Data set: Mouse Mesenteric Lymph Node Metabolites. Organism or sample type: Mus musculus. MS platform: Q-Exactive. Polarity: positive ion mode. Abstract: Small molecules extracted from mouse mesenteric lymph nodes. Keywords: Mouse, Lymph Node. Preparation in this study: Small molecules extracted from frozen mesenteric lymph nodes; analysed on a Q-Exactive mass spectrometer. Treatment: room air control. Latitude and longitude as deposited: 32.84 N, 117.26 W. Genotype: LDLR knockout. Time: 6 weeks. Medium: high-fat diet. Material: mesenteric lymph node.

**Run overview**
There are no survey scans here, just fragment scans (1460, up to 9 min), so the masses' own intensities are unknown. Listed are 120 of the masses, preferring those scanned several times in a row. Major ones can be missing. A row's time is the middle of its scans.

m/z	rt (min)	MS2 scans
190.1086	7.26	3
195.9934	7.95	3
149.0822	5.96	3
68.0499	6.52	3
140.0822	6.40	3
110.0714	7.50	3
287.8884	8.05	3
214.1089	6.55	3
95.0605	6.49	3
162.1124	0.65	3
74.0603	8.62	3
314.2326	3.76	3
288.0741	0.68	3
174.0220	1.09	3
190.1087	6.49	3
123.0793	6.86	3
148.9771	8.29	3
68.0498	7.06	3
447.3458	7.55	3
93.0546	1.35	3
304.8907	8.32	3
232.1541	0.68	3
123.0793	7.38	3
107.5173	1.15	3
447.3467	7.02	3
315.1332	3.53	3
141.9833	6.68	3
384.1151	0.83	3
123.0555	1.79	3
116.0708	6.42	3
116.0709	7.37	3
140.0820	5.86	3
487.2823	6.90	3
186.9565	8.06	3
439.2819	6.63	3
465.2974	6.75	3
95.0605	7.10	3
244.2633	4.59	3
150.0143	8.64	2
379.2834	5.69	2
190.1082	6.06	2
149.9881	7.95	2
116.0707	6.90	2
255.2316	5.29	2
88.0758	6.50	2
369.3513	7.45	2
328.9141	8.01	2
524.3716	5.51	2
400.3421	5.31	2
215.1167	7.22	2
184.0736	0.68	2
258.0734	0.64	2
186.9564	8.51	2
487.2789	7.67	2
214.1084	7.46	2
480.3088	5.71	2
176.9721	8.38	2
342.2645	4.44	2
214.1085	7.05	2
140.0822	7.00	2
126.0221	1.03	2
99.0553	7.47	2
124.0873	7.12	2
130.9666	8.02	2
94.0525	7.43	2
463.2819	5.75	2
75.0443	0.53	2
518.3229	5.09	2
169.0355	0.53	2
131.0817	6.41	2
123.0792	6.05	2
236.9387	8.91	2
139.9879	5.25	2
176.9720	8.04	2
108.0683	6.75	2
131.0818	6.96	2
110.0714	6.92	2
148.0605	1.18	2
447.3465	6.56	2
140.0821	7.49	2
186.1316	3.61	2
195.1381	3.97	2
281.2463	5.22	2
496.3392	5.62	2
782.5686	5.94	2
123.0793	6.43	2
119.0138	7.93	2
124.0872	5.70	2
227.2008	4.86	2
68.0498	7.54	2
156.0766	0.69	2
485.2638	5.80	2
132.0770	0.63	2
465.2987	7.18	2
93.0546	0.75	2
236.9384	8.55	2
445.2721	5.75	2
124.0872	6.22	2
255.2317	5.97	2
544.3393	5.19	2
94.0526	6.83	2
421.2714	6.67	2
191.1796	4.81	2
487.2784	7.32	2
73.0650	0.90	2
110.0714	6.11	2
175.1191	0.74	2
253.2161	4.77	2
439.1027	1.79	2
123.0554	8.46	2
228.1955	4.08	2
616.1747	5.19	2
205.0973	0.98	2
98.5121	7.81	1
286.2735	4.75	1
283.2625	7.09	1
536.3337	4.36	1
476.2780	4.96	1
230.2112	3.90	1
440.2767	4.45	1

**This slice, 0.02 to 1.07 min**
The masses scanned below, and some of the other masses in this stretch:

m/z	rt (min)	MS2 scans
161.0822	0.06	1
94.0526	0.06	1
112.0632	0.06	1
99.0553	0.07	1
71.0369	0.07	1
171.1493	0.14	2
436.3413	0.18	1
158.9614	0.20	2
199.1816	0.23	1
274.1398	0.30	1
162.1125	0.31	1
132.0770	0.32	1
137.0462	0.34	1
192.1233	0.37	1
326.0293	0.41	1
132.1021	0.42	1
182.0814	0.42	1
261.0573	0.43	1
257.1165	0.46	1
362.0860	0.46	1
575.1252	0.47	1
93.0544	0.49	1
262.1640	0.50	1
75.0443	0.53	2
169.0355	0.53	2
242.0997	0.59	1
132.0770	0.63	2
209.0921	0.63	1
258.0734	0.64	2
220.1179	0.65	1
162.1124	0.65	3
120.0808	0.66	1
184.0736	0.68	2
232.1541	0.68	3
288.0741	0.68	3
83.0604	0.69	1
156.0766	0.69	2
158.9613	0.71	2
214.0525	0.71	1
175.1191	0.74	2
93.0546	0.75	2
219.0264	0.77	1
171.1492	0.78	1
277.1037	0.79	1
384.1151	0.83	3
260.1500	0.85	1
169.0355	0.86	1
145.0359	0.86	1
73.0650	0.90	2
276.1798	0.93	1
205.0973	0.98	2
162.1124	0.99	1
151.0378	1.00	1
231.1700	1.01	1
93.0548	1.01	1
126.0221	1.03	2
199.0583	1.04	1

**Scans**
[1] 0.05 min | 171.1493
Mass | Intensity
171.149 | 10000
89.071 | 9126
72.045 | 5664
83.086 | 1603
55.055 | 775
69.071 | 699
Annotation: C9H19N2O+; most likely C9H18N2O as [M+H]+. No structure assigned. (p = 0.89).
Ranked candidates for C9H18N2O [M+H]+: 3-Cyclohexyl-1,1-dimethylurea, CN(C)C(=O)NC1CCCCC1 0.17; other 0.83
Peaks: 55.055 = C4H7+; 69.071 = C5H9+; 72.045 = C3H6NO+ loss of C6H13N; 83.086 = C6H11+ loss of C3H8N2O; 89.071 = C3H9N2O+ loss of C6H10; 171.149 = precursor

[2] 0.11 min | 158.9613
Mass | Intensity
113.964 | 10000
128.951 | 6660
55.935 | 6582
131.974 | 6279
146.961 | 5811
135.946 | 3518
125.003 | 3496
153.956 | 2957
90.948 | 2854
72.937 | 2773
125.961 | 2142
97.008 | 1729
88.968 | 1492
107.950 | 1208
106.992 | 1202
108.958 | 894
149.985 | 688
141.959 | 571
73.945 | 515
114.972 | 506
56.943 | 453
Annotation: Reads as salt cluster ion. (p = 0.80)

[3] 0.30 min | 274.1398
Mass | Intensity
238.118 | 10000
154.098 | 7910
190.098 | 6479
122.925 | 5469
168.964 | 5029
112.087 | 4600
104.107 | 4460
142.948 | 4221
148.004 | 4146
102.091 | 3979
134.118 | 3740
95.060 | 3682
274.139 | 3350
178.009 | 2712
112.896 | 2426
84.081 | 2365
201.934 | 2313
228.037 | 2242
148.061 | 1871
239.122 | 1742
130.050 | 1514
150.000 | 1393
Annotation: Precursor loses 2 H2O to 238.118, C6H10O5 to 112.087. Ranked ion formulas (unconfirmed): C11H20N3O5+ 0.77. Top candidate: [M+H]+ of C11H19N3O5. If C11H20N3O5+: assigned product ions: 238.118 C11H16N3O3+, 190.098 C10H12N3O+, 154.098 C7H12N3O+, 148.061 C5H10NO4+, 134.118 C6H16NO2+, 130.050 C5H8NO3+, 112.087 C5H10N3+, 104.107 C5H14NO+, 102.091 C5H12NO+, 95.060 C5H7N2+, 84.081 C5H10N+. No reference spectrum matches.

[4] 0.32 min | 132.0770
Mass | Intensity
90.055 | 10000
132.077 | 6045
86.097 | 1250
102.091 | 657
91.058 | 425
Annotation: [M+H]+ of C4H9N3O2, probably Creatine, CN(CC(=O)O)C(=N)N. (p = 0.89).
Ranked candidates for C4H9N3O2 [M+H]+: Creatine, CN(CC(=O)O)C(=N)N 0.89; other 0.11
Peaks: 90.055 = C3H8NO2+ loss of CH2N2; 132.077 = precursor

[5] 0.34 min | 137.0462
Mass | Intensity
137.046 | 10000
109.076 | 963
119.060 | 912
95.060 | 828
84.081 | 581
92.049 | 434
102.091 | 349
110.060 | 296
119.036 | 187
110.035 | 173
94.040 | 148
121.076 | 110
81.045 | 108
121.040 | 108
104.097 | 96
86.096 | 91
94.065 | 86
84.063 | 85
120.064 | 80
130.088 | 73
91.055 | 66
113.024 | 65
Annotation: Best ion formula, uncertain: C5H5N4O+.

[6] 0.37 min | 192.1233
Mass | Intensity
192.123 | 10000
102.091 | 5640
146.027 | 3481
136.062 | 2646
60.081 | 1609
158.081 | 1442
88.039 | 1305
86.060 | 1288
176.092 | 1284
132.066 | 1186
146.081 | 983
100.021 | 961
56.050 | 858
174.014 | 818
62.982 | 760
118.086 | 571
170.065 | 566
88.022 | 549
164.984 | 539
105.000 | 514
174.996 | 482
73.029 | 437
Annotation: C8H18NO4+; most likely C8H17NO4 as [M+H]+. No structure assigned. (p = 0.78).
Peaks: 56.050 = C3H6N+; 60.081 = C3H10N+; 73.029 = C3H5O2+; 86.060 = C4H8NO+; 88.039 = C3H6NO2+; 102.091 = C5H12NO+ loss of C3H6O3; 118.086 = C5H12NO2+ loss of C3H6O2; 132.066 = C5H10NO3+ loss of C3H8O; 146.081 = C6H12NO3+ loss of C2H6O; 158.081 = C7H12NO3+; 176.092 = C7H14NO4+ loss of CH4; 192.123 = precursor

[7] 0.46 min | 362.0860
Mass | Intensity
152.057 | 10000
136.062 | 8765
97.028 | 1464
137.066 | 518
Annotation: Best ion formula, uncertain: C11H17N5O7P+. (p = 0.57).
Peaks: 97.028 = C5H5O2+; 136.062 = C5H6N5+; 152.057 = C5H6N5O+

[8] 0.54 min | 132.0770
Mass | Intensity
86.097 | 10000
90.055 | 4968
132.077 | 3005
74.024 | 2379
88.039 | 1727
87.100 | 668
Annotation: Ion formula C4H10N3O2+; adduct and structure open.

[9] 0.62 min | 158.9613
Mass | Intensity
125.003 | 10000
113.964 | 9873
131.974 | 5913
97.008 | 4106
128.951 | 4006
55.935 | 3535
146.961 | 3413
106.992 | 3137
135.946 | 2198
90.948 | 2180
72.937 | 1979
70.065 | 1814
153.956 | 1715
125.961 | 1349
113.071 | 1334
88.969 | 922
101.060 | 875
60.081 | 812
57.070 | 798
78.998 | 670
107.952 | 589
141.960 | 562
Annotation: Reads as salt cluster ion. (p = 0.80)

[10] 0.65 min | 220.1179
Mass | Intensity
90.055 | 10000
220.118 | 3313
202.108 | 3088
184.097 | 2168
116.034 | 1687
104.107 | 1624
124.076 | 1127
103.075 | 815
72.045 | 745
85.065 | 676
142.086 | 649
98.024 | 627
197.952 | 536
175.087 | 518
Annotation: pantothenic acid, C9H17NO5, [M+H]+, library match (level 2). SMILES CC(C)(CO)C(O)C(=O)NCCC(=O)O.
Peaks: 72.045 = C3H6NO+; 85.065 = C5H9O+; 90.055 = C3H8NO2+; 98.024 = C4H4NO2+; 103.075 = C5H11O2+ (piece *C(O)C(C)(C)CO); 116.034 = C4H6NO3+ (piece *C(=O)NCCC(=O)O); 124.076 = C7H10NO+; 142.086 = C7H12NO2+ loss of C2H6O3; 184.097 = C9H14NO3+ loss of 2 H2O; 202.108 = C9H16NO4+ loss of H2O; 220.118 = precursor

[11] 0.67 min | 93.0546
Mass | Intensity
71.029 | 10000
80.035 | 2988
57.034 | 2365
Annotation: Ion formula C3H9O3+; adduct and structure open. Much of the strong signal is not assigned to this ion.

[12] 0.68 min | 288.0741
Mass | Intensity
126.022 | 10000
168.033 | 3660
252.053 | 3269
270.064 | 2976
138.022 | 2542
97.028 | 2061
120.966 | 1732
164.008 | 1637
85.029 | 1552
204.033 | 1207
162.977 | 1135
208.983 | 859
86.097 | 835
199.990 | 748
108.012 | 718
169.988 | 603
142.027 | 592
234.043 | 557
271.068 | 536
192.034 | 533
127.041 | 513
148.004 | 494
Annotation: C8H18NO8S+; most likely C8H17NO8S as [M+H]+. No structure assigned. This scan alone may not settle the call. (p = 0.85).
Ranked candidates for C8H17NO8S [M+H]+: O=C(CNCCS(=O)(=O)O)C(O)C(O)C(O)CO 0.19; O=CC(NCCS(=O)(=O)O)C(O)C(O)C(O)CO (in silico) 0.10; other 0.71
Peaks: 85.029 = C4H5O2+; 86.097 = C5H12N+; 97.028 = C5H5O2+; 108.012 = C2H6NO2S+; 126.022 = C2H8NO3S+; 138.022 = C3H8NO3S+; 168.033 = C4H10NO4S+; 204.033 = C7H10NO4S+; 234.043 = C8H12NO5S+ loss of 3 H2O; 252.053 = C8H14NO6S+ loss of 2 H2O; 270.064 = C8H16NO7S+ loss of H2O

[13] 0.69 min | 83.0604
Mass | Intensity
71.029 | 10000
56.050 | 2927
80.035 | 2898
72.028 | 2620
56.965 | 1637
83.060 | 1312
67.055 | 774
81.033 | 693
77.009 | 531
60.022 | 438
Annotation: Ion formula C4H7N2+; adduct and structure open. May be an in-source fragment. Much of the strong signal is not assigned to this ion.

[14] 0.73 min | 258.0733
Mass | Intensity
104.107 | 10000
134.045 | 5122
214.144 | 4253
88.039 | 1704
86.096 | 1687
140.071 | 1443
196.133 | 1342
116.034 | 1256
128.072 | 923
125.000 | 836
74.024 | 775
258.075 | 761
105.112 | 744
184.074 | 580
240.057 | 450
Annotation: Appears at about the same time as scan 10, and the two masses fit one molecule, C9H17NO5, as [M+H]+ there and [M+K]+ here. [M+K]+ of C9H17NO5; a weak lead is pantothenic acid, CC(C)(CO)C(O)C(=O)NCCC(=O)O or something close to it. This ion alone may not settle the call. (p = 0.58).
Peaks: 74.024 = C2H4NO2+; 86.096 = C5H12N+; 88.039 = C3H6NO2+; 104.107 = C5H14NO+; 116.034 = C4H6NO3+; 125.000 = C4H6KO2+; 134.045 = C4H8NO4+; 140.071 = C7H10NO2+; 258.075 = precursor

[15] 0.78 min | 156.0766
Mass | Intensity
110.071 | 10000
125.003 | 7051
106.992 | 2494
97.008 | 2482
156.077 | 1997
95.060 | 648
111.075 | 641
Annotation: Best structure, with high confidence: histidine, NC(Cc1c[nH]cn1)C(=O)O (C6H9N3O2, [M+H]+). Much of the strong signal is not assigned to this ion.

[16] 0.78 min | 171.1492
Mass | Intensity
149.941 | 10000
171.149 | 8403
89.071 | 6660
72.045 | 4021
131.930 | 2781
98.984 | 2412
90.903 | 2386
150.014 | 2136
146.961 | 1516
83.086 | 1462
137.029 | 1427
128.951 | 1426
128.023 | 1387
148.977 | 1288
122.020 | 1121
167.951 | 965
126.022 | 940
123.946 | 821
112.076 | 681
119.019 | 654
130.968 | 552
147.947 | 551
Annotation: Best ion formula, uncertain: C9H19N2O+. Much of the strong signal is not assigned to this ion.

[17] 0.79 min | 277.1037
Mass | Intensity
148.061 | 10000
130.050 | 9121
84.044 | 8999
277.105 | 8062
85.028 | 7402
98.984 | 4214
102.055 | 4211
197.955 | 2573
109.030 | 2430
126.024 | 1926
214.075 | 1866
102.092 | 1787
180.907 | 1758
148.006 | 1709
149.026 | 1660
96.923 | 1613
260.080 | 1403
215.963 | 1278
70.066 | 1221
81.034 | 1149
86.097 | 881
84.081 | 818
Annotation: Tentatively .gamma.-Glutamyl-L-glutamic Acid, NC(CCC(=O)NC(CCC(=O)O)C(=O)O)C(=O)O (C10H16N2O7, [M+H]+). (p = 0.66). Likely class: Carboxylic acids and derivatives.
Ranked candidates for C10H16N2O7 [M+H]+: .gamma.-Glutamyl-L-glutamic Acid, NC(CCC(=O)NC(CCC(=O)O)C(=O)O)C(=O)O 0.66; Glu-glu, NC(CCC(=O)O)C(=O)NC(CCC(=O)O)C(=O)O 0.10; other 0.24
Peaks: 70.066 = C4H8N+; 81.034 = C5H5O+; 84.044 = C4H6NO+; 84.081 = C5H10N+; 85.028 = C4H5O2+; 86.097 = C5H12N+; 102.055 = C4H8NO2+; 102.092 = C5H12NO+; 109.030 = C6H5O2+; 130.050 = C5H8NO3+; 148.061 = C5H10NO4+; 277.105 = precursor

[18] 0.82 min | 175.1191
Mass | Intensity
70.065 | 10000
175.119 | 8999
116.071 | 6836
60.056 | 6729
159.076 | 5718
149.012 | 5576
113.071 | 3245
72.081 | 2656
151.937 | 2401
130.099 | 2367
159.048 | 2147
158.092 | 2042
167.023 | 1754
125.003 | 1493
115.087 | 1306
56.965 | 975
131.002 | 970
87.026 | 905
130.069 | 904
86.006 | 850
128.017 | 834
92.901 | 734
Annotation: Tentatively Arginine, NC(N)=NCCCC(N)C(=O)O (C6H14N4O2, [M+H]+). This scan alone may not settle the call. (p = 0.54).
Ranked candidates for C6H14N4O2 [M+H]+: Arginine, NC(N)=NCCCC(N)C(=O)O 0.54; other 0.46
Peaks: 70.065 = C4H8N+; 72.081 = C4H10N+; 113.071 = C5H9N2O+ loss of CH6N2O; 115.087 = C5H11N2O+ loss of CH4N2O; 116.071 = C5H10NO2+ loss of CH5N3; 158.092 = C6H12N3O2+ loss of NH3; 175.119 = precursor

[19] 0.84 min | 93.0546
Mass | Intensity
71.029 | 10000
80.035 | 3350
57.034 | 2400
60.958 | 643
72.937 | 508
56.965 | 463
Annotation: Ion formula C3H9O3+; adduct and structure open. Much of the strong signal is not assigned to this ion.

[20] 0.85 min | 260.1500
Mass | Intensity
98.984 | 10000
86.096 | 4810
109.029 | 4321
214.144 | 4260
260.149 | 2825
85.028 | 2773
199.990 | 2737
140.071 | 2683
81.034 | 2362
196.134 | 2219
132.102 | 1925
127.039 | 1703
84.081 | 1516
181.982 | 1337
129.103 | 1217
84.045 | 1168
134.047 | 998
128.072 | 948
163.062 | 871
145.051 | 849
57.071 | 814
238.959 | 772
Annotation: Best ion formula, uncertain: C12H22NO5+. (p = 0.51).
Peaks: 57.071 = C4H9+; 81.034 = C5H5O+; 84.045 = C4H6NO+; 84.081 = C5H10N+; 85.028 = C4H5O2+; 86.096 = C5H12N+; 109.029 = C6H5O2+; 127.039 = C6H7O3+; 132.102 = C6H14NO2+; 140.071 = C7H10NO2+; 196.134 = C11H18NO2+ loss of CH2O2 + H2O; 214.144 = C11H20NO3+ loss of CH2O2; 260.149 = precursor

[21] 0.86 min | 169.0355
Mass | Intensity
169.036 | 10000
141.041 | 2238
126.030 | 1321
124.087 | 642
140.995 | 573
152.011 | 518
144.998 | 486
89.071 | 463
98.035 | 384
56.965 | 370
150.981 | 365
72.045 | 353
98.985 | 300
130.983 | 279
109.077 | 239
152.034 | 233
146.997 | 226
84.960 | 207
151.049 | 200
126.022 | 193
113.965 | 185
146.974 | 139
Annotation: Tentatively Uric acid, O=c1[nH]c(=O)c2[nH]c(O)nc2[nH]1 (C5H4N4O3, [M+H]+).

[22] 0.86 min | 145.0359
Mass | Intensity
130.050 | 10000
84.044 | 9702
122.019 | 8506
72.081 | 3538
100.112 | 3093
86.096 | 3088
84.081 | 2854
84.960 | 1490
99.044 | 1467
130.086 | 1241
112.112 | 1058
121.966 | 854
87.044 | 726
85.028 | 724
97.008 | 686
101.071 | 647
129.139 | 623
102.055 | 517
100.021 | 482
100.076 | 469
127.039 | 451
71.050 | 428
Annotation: Small ions: 87.044 C4H7O2+, 85.028 C4H5O2+, 84.044 C4H6NO+. No formula scored well. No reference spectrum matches.

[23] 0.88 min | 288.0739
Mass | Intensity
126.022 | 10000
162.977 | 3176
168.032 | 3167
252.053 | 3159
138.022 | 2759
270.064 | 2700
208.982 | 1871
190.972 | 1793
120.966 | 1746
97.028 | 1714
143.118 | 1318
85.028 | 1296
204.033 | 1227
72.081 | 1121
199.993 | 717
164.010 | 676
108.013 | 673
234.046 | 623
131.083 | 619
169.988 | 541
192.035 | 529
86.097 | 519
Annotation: C8H18NO8S+; most likely C8H17NO8S as [M+H]+. No structure assigned. This scan alone may not settle the call. (p = 0.86).
Ranked candidates for C8H17NO8S [M+H]+: O=C(CNCCS(=O)(=O)O)C(O)C(O)C(O)CO 0.19; O=CC(NCCS(=O)(=O)O)C(O)C(O)C(O)CO (in silico) 0.10; other 0.71
Peaks: 72.081 = C4H10N+; 85.028 = C4H5O2+; 86.097 = C5H12N+; 97.028 = C5H5O2+; 108.013 = C2H6NO2S+; 126.022 = C2H8NO3S+; 138.022 = C3H8NO3S+; 168.032 = C4H10NO4S+; 204.033 = C7H10NO4S+; 252.053 = C8H14NO6S+ loss of 2 H2O; 270.064 = C8H16NO7S+ loss of H2O

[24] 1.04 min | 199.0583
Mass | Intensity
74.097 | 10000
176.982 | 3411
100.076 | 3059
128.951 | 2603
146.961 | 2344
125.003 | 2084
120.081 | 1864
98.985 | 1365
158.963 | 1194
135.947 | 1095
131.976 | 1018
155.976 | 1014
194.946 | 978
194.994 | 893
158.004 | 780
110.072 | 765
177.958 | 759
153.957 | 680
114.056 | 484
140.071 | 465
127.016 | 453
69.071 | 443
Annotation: No formula scored well. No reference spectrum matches.

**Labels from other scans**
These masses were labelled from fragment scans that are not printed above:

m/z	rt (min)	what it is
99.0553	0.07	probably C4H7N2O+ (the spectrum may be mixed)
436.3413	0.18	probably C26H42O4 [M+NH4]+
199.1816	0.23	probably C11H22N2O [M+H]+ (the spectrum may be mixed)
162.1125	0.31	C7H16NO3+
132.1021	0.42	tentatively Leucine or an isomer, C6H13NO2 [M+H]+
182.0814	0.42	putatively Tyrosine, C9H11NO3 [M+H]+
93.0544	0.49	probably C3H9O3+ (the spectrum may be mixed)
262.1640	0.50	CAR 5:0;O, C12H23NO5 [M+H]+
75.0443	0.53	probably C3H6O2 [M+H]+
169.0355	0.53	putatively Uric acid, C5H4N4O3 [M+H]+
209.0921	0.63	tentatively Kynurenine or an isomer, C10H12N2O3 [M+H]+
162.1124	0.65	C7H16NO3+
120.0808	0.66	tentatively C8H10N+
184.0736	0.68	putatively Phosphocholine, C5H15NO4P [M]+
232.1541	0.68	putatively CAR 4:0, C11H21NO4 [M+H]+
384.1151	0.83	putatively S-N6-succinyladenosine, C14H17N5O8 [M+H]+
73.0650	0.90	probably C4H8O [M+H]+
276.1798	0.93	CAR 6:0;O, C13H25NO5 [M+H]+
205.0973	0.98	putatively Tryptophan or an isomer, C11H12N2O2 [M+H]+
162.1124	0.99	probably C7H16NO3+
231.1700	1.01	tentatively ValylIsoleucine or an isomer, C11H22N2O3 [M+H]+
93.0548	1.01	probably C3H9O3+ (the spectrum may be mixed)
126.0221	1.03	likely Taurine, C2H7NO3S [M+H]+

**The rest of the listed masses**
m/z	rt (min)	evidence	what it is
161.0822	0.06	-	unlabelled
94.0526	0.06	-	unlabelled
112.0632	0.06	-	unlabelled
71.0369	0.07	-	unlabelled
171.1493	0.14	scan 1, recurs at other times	probably C9H18N2O [M+H]+ (perhaps background, or a peak's tail)
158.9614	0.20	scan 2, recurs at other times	probably a salt cluster ion (perhaps background, or a peak's tail)
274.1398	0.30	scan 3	unlabelled
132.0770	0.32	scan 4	likely Creatine, C4H9N3O2 [M+H]+
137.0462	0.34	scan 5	tentatively C5H5N4O+
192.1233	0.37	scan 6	probably C8H17NO4 [M+H]+
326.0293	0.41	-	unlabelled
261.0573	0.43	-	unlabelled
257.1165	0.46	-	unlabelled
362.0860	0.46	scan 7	tentatively C11H17N5O7P+
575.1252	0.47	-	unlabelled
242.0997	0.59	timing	probably [M+Na]+ of the molecule that gives 220.1179 (putatively pantothenic acid)
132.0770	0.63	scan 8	probably C4H10N3O2+
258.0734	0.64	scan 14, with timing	probably [M+K]+ of the molecule that gives 220.1179 (putatively pantothenic acid)
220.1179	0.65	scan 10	putatively pantothenic acid, C9H17NO5 [M+H]+
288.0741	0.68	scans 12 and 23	probably C8H17NO8S [M+H]+
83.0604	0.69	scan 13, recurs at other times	probably C4H7N2+ (the spectrum may be mixed) (perhaps background, or a peak's tail)
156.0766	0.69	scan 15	likely histidine, C6H9N3O2 [M+H]+ (the spectrum may be mixed)
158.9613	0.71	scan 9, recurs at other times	probably a salt cluster ion (perhaps background, or a peak's tail)
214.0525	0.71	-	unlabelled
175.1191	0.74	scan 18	tentatively Arginine, C6H14N4O2 [M+H]+
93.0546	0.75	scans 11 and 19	probably C3H9O3+ (the spectrum may be mixed)
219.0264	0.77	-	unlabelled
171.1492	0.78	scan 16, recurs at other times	tentatively C9H19N2O+ (the spectrum may be mixed) (perhaps background, or a peak's tail)
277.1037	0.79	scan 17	tentatively .gamma.-Glutamyl-L-glutamic Acid, C10H16N2O7 [M+H]+
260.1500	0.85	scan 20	tentatively C12H22NO5+
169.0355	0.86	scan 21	tentatively Uric acid, C5H4N4O3 [M+H]+
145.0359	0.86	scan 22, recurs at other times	unlabelled (perhaps background, or a peak's tail)
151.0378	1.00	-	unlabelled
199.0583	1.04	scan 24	unlabelled

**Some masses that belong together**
- At 0.65 min, 3 masses probably come from one molecule, putatively pantothenic acid (C9H17NO5): 220.1179 [M+H]+, 242.0997 [M+Na]+ and 258.0734 [M+K]+.